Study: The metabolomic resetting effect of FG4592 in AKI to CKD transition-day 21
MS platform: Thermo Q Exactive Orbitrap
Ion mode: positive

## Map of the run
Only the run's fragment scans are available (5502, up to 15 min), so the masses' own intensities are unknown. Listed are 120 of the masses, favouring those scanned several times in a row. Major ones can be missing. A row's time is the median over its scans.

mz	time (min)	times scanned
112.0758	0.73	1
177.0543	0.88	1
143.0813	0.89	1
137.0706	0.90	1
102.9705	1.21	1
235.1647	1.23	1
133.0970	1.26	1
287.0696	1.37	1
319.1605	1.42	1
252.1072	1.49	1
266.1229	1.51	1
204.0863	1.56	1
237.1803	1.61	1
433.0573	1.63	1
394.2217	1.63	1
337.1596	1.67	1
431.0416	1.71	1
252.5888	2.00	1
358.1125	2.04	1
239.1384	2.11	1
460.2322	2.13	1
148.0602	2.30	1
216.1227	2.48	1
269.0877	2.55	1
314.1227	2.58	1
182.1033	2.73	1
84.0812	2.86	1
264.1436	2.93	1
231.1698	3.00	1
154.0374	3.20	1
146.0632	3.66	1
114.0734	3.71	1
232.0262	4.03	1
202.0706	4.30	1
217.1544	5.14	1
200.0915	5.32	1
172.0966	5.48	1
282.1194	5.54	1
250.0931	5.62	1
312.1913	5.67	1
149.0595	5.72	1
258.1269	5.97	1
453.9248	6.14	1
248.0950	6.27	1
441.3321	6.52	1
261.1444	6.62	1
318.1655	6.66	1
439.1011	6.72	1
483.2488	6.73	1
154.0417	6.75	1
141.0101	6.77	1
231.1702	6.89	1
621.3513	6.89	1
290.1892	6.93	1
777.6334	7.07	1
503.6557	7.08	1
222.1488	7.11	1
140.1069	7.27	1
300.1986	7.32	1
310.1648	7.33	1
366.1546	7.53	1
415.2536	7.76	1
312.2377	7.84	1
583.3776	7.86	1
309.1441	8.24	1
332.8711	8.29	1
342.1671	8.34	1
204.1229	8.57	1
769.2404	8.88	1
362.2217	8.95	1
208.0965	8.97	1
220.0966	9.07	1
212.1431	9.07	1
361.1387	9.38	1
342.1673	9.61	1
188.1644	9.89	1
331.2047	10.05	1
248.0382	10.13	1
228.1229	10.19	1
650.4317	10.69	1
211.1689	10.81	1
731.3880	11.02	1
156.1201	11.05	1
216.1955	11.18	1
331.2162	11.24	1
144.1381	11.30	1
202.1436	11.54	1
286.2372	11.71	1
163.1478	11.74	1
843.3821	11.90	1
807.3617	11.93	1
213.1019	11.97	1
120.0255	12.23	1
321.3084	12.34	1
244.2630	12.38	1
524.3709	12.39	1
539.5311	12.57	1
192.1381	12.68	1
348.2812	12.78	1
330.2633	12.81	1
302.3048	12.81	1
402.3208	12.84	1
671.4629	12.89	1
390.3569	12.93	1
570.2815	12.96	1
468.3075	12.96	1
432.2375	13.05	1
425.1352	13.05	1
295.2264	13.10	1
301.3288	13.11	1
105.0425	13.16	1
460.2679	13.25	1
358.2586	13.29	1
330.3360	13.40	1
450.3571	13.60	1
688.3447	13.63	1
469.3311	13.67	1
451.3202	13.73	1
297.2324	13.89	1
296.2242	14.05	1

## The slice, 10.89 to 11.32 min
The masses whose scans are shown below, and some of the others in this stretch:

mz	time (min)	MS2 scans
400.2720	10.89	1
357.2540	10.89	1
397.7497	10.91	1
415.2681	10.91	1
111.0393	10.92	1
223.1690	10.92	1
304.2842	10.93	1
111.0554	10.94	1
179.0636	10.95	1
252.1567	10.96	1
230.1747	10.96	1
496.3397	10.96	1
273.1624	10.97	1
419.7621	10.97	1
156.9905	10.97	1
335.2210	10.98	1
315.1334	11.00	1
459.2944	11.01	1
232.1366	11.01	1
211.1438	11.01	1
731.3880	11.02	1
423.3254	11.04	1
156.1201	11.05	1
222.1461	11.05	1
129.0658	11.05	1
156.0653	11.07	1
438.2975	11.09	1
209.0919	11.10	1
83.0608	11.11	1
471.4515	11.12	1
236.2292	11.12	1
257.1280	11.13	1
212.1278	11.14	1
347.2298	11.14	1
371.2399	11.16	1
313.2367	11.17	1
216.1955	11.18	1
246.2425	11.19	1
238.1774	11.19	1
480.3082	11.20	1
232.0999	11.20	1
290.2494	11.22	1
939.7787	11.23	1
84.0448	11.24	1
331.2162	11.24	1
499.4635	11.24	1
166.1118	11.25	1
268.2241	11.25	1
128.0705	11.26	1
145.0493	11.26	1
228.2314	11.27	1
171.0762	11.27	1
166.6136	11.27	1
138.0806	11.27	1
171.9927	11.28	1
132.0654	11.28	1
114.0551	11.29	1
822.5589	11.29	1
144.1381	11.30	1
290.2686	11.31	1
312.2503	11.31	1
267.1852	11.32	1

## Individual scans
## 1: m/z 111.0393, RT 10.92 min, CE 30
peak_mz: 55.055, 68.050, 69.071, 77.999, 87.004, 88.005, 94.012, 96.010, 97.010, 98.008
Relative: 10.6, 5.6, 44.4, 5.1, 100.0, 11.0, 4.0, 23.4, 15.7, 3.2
Unassigned. The spectrum may be mixed.

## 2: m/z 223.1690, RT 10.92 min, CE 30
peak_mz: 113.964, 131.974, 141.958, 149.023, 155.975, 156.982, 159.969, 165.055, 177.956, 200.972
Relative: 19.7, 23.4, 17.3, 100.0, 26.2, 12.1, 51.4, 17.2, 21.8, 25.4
The ion is C14H23O2+. Another ion of the same compound would help confirm this. Some main peaks are unassigned, so the spectrum may be mixed. The spectrum may be mixed.

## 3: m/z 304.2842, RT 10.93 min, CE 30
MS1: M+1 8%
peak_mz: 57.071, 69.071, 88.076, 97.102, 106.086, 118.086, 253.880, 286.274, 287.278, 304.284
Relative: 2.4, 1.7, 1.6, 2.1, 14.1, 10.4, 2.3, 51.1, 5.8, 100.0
C17H38NO3+; most likely C17H37NO3 as [M+H]+. No structure assigned.
Structure candidates for C17H37NO3 [M+H]+, most likely first: 0.20 CCCCCCCCCCCC(O)CN(CCO)CCO (in silico); 0.80 none of these
Peaks: 57.071 C4H9+; 97.102 C7H13+; 106.086 C4H12NO2+; 118.086 C5H12NO2+; 286.274 C17H36NO2+ (H2O lost); 304.284 C17H38NO3+ precursor

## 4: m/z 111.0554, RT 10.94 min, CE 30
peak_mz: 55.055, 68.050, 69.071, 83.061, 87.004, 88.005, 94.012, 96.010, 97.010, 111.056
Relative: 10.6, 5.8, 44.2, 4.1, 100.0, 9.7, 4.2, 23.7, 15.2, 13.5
Tentative composition C5H7N2O+. This spectrum alone may not be enough to confirm it. Some main peaks are unassigned, so the spectrum may be mixed. The spectrum may be mixed.

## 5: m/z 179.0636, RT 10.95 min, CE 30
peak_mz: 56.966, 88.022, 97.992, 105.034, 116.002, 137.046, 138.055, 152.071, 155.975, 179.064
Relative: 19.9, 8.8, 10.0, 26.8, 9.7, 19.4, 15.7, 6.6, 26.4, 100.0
No confident match or formula. The spectrum may be mixed.

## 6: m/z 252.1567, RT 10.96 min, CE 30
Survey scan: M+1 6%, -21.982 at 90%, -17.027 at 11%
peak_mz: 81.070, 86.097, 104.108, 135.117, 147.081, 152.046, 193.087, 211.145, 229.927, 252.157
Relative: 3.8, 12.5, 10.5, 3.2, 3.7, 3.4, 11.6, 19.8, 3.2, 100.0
The ion is C12H23NNaO3+. Another ion of the same compound would help confirm this.

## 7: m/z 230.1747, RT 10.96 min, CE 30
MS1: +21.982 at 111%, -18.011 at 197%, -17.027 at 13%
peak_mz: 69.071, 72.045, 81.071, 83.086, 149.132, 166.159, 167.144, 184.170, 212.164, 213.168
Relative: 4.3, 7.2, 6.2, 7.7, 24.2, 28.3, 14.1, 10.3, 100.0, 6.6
C12H24NO3+; most likely C12H23NO3 as [M+H]+. No structure assigned. Likely class: Fatty Acyls.
Structure candidates for C12H23NO3 [M+H]+, most likely first: 0.21 12-amino-12-oxododecanoic acid, NC(=O)CCCCCCCCCCC(=O)O (in silico); 0.79 none of these
Peaks: 69.071 C5H9+; 72.045 C3H6NO+; 81.071 C6H9+; 83.086 C6H11+; 149.132 C11H17+; 166.159 C11H20N+ (CH2O2 + H2O lost); 167.144 C11H19O+ (CH5NO2 lost); 184.170 C11H22NO+ (CH2O2 lost); 212.164 C12H22NO2+ (H2O lost)

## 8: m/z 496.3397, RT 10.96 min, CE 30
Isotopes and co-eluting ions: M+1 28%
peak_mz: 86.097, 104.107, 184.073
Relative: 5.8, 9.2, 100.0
LPC 16:0, C24H50NO7P, [M+H]+; lysophosphatidylcholine by its class-specific fragments.
Peaks: 86.097 C5H12N+; 104.107 C5H14NO+; 184.073 C5H15NO4P+

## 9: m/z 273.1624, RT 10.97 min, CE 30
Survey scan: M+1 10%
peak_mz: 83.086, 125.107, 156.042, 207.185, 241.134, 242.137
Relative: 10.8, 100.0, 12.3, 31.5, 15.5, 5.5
Tentative composition C13H25N2O2S+.
Structure candidates for C13H24N2O2S [M+H]+, most likely first: 0.42 (cyclohexylamino)-cyclohexyliminomethanesulfinic acid, O=S(O)C(=NC1CCCCC1)NC1CCCCC1; 0.58 none of these
Peaks: 83.086 C6H11+; 125.107 C7H13N2+; 207.185 C13H23N2+ (H2O2S lost)

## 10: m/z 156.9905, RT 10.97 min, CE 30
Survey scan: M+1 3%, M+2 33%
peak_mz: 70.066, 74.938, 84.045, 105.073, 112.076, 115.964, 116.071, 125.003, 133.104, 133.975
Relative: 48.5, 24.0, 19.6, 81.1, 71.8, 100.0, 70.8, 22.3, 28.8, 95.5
Unassigned.

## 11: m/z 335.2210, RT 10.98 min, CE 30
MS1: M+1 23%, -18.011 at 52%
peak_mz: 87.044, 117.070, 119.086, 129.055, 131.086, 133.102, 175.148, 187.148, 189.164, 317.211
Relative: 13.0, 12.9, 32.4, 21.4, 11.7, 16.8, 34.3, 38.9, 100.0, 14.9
The ion is C20H31O4+.
Peaks: 87.044 C4H7O2+; 117.070 C9H9+; 119.086 C9H11+; 129.055 C6H9O3+; 131.086 C10H11+; 133.102 C10H13+; 175.148 C13H19+; 187.148 C14H19+; 189.164 C14H21+; 317.211 C20H29O3+ (H2O lost)

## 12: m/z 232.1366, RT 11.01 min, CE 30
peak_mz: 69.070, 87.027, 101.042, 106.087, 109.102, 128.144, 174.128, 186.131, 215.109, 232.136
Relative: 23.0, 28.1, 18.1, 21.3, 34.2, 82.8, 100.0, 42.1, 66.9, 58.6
Tentative composition C11H22NO2S+. This spectrum alone may not be enough to confirm it.
Structure candidates for C11H21NO2S [M+H]+, most likely first: 0.49 2-heptyl-1,3-thiazolidine-4-carboxylic acid, CCCCCCCC1NC(C(=O)O)CS1; 0.51 none of these
Peaks: 69.070 C5H9+; 87.027 C4H7S+; 101.042 C5H9S+; 106.087 C4H12NO2+; 109.102 C8H13+; 128.144 C8H18N+; 186.131 C10H20NS+ (CH2O2 lost); 215.109 C11H19O2S+ (NH3 lost); 232.136 C11H22NO2S+ precursor

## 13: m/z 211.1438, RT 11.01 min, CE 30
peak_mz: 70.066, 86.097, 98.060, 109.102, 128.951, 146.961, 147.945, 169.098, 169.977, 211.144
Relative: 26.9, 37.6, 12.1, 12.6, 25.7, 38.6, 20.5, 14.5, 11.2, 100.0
Tentative composition C11H19N2O2+. Likely class: Carboxylic acids and derivatives. The spectrum may be mixed.
Peaks: 70.066 C4H8N+; 86.097 C5H12N+; 98.060 C5H8NO+; 109.102 C8H13+; 169.098 C8H13N2O2+ (C3H6 lost); 211.144 C11H19N2O2+ precursor

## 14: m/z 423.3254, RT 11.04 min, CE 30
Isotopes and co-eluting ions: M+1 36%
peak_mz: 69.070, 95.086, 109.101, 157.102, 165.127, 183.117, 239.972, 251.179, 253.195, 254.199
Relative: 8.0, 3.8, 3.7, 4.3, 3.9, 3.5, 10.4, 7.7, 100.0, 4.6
The ion is C29H43O2+.
Peaks: 69.070 C5H9+; 157.102 C12H13+; 253.195 C19H25+

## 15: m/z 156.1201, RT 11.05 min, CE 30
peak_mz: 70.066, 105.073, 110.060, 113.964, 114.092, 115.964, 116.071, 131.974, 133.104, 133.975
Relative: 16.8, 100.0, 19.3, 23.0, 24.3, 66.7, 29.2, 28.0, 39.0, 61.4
No annotation. The spectrum may be mixed.

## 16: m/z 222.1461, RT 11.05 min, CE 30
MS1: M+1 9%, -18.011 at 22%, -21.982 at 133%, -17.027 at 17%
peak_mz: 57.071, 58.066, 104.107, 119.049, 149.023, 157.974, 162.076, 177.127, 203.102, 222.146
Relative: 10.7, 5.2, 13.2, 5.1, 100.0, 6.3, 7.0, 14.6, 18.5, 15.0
Tentative composition C11H21NNaO2+. Another ion of the same compound would help confirm this. Some main peaks are unassigned, so the spectrum may be mixed.

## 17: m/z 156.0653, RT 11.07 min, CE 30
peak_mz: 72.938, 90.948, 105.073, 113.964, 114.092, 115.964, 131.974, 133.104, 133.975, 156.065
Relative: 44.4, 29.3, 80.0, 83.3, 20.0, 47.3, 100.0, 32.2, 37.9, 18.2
Tentative composition C7H10NO3+. Possibly formed in the source. Some main peaks are unassigned, so the spectrum may be mixed. The spectrum may be mixed.

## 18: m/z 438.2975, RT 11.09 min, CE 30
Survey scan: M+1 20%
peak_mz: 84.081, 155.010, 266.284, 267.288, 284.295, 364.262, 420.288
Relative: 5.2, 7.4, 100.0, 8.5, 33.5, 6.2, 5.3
Lipid LPE O-16:1 (C21H44NO6P, [M+H]+), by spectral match. Belongs to ether lysophosphatidylethanolamine.
Peaks: 84.081 C5H10N+; 155.010 C3H8O5P+; 266.284 C18H36N+; 284.295 C18H38NO+; 364.262 C18H39NO4P+ (C3H6O2 lost); 420.288 C21H43NO5P+ (H2O lost)

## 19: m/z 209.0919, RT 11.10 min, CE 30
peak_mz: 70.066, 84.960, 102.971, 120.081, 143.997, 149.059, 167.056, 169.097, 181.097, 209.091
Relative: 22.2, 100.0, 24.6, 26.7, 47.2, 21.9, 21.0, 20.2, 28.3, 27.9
Tentative composition C10H13N2O3+. This spectrum alone may not be enough to confirm it. The spectrum may be mixed.

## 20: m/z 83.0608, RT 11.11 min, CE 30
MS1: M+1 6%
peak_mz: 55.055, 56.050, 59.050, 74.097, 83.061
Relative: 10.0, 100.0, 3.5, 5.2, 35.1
Mass differences fit HCN to 56.050. Small ions: 55.055 C4H7+.

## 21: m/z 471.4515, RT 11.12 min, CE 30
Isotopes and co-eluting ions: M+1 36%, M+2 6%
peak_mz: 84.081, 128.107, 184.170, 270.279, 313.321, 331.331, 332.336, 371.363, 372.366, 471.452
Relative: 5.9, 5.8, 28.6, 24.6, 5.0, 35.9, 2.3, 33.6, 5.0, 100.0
C28H59N2O3+; most likely C28H58N2O3 as [M+H]+. No structure assigned.
Peaks: 84.081 C5H10N+; 128.107 C7H14NO+; 184.170 C11H22NO+; 270.279 C17H36NO+; 313.321 C19H41N2O+; 331.331 C19H43N2O2+; 371.363 C22H47N2O2+; 471.452 C28H59N2O3+ precursor

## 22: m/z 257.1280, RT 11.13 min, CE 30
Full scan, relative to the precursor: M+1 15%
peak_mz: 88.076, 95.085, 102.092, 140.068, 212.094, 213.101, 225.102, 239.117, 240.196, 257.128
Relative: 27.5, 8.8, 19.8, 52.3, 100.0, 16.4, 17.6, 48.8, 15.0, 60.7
Tentative composition C15H17N2O2+.
Peaks: 88.076 C4H10NO+; 95.085 C7H11+; 102.092 C5H12NO+; 212.094 C13H12N2O+•; 225.102 C14H13N2O+ (CH4O lost); 239.117 C15H15N2O+ (H2O lost); 257.128 C15H17N2O2+ precursor

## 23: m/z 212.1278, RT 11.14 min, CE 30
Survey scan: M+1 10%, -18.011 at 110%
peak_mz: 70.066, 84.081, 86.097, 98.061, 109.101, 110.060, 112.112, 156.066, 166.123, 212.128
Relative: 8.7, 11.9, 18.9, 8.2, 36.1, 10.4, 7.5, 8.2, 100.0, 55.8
C11H18NO3+; most likely C11H17NO3 as [M+H]+. No structure assigned. Likely class: Carboxylic acids and derivatives.
Peaks: 70.066 C4H8N+; 84.081 C5H10N+; 86.097 C5H12N+; 98.061 C5H8NO+; 109.101 C8H13+; 110.060 C6H8NO+; 112.112 C7H14N+; 156.066 C7H10NO3+ (C4H8 lost); 166.123 C10H16NO+ (CH2O2 lost); 212.128 C11H18NO3+ precursor

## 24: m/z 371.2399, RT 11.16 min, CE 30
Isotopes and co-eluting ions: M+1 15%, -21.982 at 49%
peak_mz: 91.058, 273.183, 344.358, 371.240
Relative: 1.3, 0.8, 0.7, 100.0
The ion is C18H36NaO6+. Another ion of the same compound would help confirm this.

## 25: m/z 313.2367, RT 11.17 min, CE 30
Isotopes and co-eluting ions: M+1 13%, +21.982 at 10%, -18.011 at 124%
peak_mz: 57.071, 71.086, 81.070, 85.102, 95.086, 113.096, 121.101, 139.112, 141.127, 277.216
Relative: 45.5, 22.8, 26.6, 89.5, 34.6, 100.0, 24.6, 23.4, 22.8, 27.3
The ion is C18H33O4+.
Peaks: 57.071 C4H9+; 71.086 C5H11+; 81.070 C6H9+; 85.102 C6H13+; 95.086 C7H11+; 113.096 C7H13O+; 121.101 C9H13+; 139.112 C9H15O+; 141.127 C9H17O+; 277.216 C18H29O2+ (2 H2O lost)

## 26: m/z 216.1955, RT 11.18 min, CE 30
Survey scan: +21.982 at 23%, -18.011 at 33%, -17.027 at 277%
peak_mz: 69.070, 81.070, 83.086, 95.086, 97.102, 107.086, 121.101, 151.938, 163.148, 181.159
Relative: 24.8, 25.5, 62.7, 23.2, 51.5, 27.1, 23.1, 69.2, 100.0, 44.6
The ion is C12H26NO2+.
Peaks: 69.070 C5H9+; 81.070 C6H9+; 83.086 C6H11+; 95.086 C7H11+; 97.102 C7H13+; 107.086 C8H11+; 121.101 C9H13+; 163.148 C12H19+ (2 H2O + NH3 lost); 181.159 C12H21O+ (H2O + NH3 lost)

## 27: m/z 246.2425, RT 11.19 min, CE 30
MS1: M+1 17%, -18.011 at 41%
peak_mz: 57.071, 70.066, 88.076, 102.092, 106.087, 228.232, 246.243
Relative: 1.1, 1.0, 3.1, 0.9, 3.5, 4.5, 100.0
The ion is C14H32NO2+.
Peaks: 57.071 C4H9+; 228.232 C14H30NO+ (H2O lost); 246.243 C14H32NO2+ precursor

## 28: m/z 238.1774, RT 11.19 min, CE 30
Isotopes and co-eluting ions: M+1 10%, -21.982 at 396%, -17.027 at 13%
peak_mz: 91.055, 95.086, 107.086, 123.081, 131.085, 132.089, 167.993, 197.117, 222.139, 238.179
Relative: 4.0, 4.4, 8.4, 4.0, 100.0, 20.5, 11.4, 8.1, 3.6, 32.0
The ion is C12H25NNaO2+. Another ion of the same compound would help confirm this. Some main peaks are unassigned, so the spectrum may be mixed.

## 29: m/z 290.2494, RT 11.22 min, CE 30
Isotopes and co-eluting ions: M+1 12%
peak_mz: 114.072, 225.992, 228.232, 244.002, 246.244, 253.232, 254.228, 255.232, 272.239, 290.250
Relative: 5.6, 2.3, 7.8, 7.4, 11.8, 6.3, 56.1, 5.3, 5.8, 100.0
Mass differences fit H2O to 272.239, 2 H2O to 254.228.

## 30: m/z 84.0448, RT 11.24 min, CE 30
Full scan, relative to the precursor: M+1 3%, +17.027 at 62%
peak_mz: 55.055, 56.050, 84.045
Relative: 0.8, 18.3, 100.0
C4H6NO+; most likely C4H5NO as [M+H]+. No structure assigned.
Peaks: 56.050 C3H6N+ (CO lost); 84.045 C4H6NO+ precursor

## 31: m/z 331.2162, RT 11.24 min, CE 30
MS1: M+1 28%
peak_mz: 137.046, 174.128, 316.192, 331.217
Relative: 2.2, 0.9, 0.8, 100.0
The ion is C23H27N2+. A better scan would help confirm this.

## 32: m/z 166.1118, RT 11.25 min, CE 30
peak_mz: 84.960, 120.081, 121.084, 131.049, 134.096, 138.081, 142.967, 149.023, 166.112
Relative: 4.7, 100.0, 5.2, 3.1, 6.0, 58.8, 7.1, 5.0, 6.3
Mass differences fit C2H4 to 138.081. Small ions: 134.096 C9H12N+, 120.081 C8H10N+. The spectrum may be mixed.

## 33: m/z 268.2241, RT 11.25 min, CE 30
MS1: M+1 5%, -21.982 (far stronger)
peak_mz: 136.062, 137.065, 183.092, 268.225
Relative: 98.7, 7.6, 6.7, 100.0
The ion is C14H31NNaO2+. Another ion of the same compound would help confirm this.

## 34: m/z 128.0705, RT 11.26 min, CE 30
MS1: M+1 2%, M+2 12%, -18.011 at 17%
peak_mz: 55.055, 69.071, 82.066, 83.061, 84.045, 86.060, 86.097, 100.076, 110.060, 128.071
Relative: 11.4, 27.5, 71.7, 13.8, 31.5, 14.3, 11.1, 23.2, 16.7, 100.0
Tentative composition C6H10NO2+.
Peaks: 55.055 C4H7+ (C2H3NO2 lost); 69.071 C5H9+ (CHNO2 lost); 82.066 C5H8N+ (CH2O2 lost); 84.045 C4H6NO+ (C2H4O lost); 86.060 C4H8NO+ (C2H2O lost); 100.076 C5H10NO+ (CO lost); 110.060 C6H8NO+ (H2O lost); 128.071 C6H10NO2+ precursor

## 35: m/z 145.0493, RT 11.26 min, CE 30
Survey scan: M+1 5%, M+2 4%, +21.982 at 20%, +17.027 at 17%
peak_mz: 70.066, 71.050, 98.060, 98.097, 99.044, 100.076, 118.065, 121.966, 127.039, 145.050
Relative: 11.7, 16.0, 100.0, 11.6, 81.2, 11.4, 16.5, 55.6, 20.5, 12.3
Mass differences fit H2O to 127.039, CH2O2 to 99.044, C2H2O3 to 71.050. Small ions: 127.039 C6H7O3+, 99.044 C5H7O2+, 71.050 C4H7O+.

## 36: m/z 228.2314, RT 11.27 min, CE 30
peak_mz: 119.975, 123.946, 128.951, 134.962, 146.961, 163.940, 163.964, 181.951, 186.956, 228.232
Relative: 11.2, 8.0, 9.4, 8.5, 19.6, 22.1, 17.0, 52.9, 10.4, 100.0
Reads as inorganic or metal-containing ion. The spectrum may be mixed.

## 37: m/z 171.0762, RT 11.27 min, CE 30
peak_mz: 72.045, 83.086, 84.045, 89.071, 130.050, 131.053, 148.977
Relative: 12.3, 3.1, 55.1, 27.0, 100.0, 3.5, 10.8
Tentatively Aceglutamide, CC(=O)NC(CCC(N)=O)C(=O)O (C7H12N2O4, [M+H-H2O]+). The spectrum may be mixed.
Structure candidates for C7H12N2O4 [M+H-H2O]+, most likely first: 0.55 Aceglutamide, CC(=O)NC(CCC(N)=O)C(=O)O; 0.45 none of these
Peaks: 72.045 C3H6NO+ (C4H5NO2 lost); 84.045 C4H6NO+ (C3H5NO2 lost); 89.071 C3H9N2O+ (C4H2O2 lost); 130.050 C5H8NO3+ (C2H3N lost)

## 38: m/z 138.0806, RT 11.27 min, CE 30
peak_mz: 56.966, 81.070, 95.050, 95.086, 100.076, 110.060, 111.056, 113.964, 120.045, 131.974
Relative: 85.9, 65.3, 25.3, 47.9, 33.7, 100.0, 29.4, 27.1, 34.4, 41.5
Small ions: 111.056 C5H7N2O+, 110.060 C6H8NO+, 95.050 C6H7O+, 81.070 C6H9+. The spectrum may be mixed.

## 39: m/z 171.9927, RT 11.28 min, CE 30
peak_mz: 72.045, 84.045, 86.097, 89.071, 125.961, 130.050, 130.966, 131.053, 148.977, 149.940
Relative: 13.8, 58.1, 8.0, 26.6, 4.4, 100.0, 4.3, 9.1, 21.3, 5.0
No annotation. The spectrum may be mixed.

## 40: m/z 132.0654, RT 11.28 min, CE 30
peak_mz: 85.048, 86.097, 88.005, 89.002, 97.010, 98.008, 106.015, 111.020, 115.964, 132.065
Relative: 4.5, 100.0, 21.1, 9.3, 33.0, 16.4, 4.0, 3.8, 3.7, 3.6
Tentative composition C5H10NO3+. Some main peaks are unassigned, so the spectrum may be mixed. The spectrum may be mixed.

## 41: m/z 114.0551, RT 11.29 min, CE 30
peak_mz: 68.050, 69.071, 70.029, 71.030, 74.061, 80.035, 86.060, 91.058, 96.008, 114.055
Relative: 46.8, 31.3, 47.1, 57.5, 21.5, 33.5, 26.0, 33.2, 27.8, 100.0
C5H8NO2+; most likely C5H7NO2 as [M+H]+. No structure assigned. The spectrum may be mixed.

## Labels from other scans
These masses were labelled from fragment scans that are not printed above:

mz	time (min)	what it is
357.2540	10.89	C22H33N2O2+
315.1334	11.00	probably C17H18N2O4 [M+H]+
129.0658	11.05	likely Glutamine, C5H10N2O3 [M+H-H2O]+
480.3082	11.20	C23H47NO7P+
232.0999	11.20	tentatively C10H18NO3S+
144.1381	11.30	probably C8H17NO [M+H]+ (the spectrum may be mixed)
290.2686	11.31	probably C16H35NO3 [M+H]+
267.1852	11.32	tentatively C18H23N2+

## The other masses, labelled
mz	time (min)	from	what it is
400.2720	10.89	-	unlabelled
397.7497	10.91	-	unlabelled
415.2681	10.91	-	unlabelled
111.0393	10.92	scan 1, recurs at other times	unlabelled (perhaps background, or a peak's tail)
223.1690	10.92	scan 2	probably C14H23O2+ (the spectrum may be mixed)
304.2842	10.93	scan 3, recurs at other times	probably C17H37NO3 [M+H]+ (perhaps background, or a peak's tail)
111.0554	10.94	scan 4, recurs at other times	tentatively C5H7N2O+ (the spectrum may be mixed) (perhaps background, or a peak's tail)
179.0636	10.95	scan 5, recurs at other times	unlabelled (perhaps background, or a peak's tail)
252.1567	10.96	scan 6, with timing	probably [M+Na]+ of the molecule that gives 230.1747 (C12H23NO3)
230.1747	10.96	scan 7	probably C12H23NO3 [M+H]+
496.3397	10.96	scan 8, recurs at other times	LPC 16:0, C24H50NO7P [M+H]+ (perhaps background, or a peak's tail)
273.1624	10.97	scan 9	tentatively C13H25N2O2S+
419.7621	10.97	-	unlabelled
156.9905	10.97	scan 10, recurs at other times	unlabelled (perhaps background, or a peak's tail)
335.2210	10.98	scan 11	C20H31O4+
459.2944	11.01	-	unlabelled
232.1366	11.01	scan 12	tentatively C11H22NO2S+
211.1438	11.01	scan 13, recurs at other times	tentatively C11H19N2O2+ (the spectrum may be mixed) (perhaps background, or a peak's tail)
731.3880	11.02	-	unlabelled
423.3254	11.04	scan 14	C29H43O2+
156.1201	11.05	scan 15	unlabelled
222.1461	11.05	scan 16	tentatively C11H21NNaO2+ (the spectrum may be mixed)
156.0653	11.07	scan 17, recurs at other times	tentatively C7H10NO3+ (the spectrum may be mixed) (perhaps background, or a peak's tail)
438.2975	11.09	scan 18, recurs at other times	putatively LPE O-16:1, C21H44NO6P [M+H]+ (perhaps background, or a peak's tail)
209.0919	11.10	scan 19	tentatively C10H13N2O3+ (the spectrum may be mixed)
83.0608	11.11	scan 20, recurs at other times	unlabelled (perhaps background, or a peak's tail)
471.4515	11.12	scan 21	probably C28H58N2O3 [M+H]+
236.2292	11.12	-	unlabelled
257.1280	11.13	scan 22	tentatively C15H17N2O2+
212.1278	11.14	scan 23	probably C11H17NO3 [M+H]+
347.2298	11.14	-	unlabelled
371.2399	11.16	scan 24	probably C18H36NaO6+
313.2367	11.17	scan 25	C18H33O4+
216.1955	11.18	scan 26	C12H26NO2+
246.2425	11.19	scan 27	C14H32NO2+
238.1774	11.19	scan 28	probably C12H25NNaO2+ (the spectrum may be mixed)
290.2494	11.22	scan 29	unlabelled
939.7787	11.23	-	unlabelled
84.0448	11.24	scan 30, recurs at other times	probably C4H5NO [M+H]+ (perhaps background, or a peak's tail)
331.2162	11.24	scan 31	probably C23H27N2+
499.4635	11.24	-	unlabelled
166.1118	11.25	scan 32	unlabelled
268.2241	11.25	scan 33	probably C14H31NNaO2+
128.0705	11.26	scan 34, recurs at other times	tentatively C6H10NO2+ (perhaps background, or a peak's tail)
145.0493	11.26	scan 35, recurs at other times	unlabelled (perhaps background, or a peak's tail)
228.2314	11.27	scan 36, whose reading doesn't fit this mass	unlabelled
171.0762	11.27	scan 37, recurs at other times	tentatively Aceglutamide, C7H12N2O4 [M+H-H2O]+ (the spectrum may be mixed) (perhaps background, or a peak's tail)
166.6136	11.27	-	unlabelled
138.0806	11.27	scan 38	unlabelled
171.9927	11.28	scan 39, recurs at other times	unlabelled (perhaps background, or a peak's tail)
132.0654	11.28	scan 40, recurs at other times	tentatively C5H10NO3+ (the spectrum may be mixed) (perhaps background, or a peak's tail)
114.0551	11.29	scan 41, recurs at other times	probably C5H7NO2 [M+H]+ (the spectrum may be mixed) (perhaps background, or a peak's tail)
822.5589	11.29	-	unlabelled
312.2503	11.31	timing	probably [M+Na]+ of the molecule that gives 290.2686 (C16H35NO3)

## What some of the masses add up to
- At 10.96 min, 2 masses probably come from one molecule, C12H23NO3: 230.1747 [M+H]+ and 252.1567 [M+Na]+.
- At 11.31 min, 2 masses probably come from one molecule, C16H35NO3: 290.2686 [M+H]+ and 312.2503 [M+Na]+.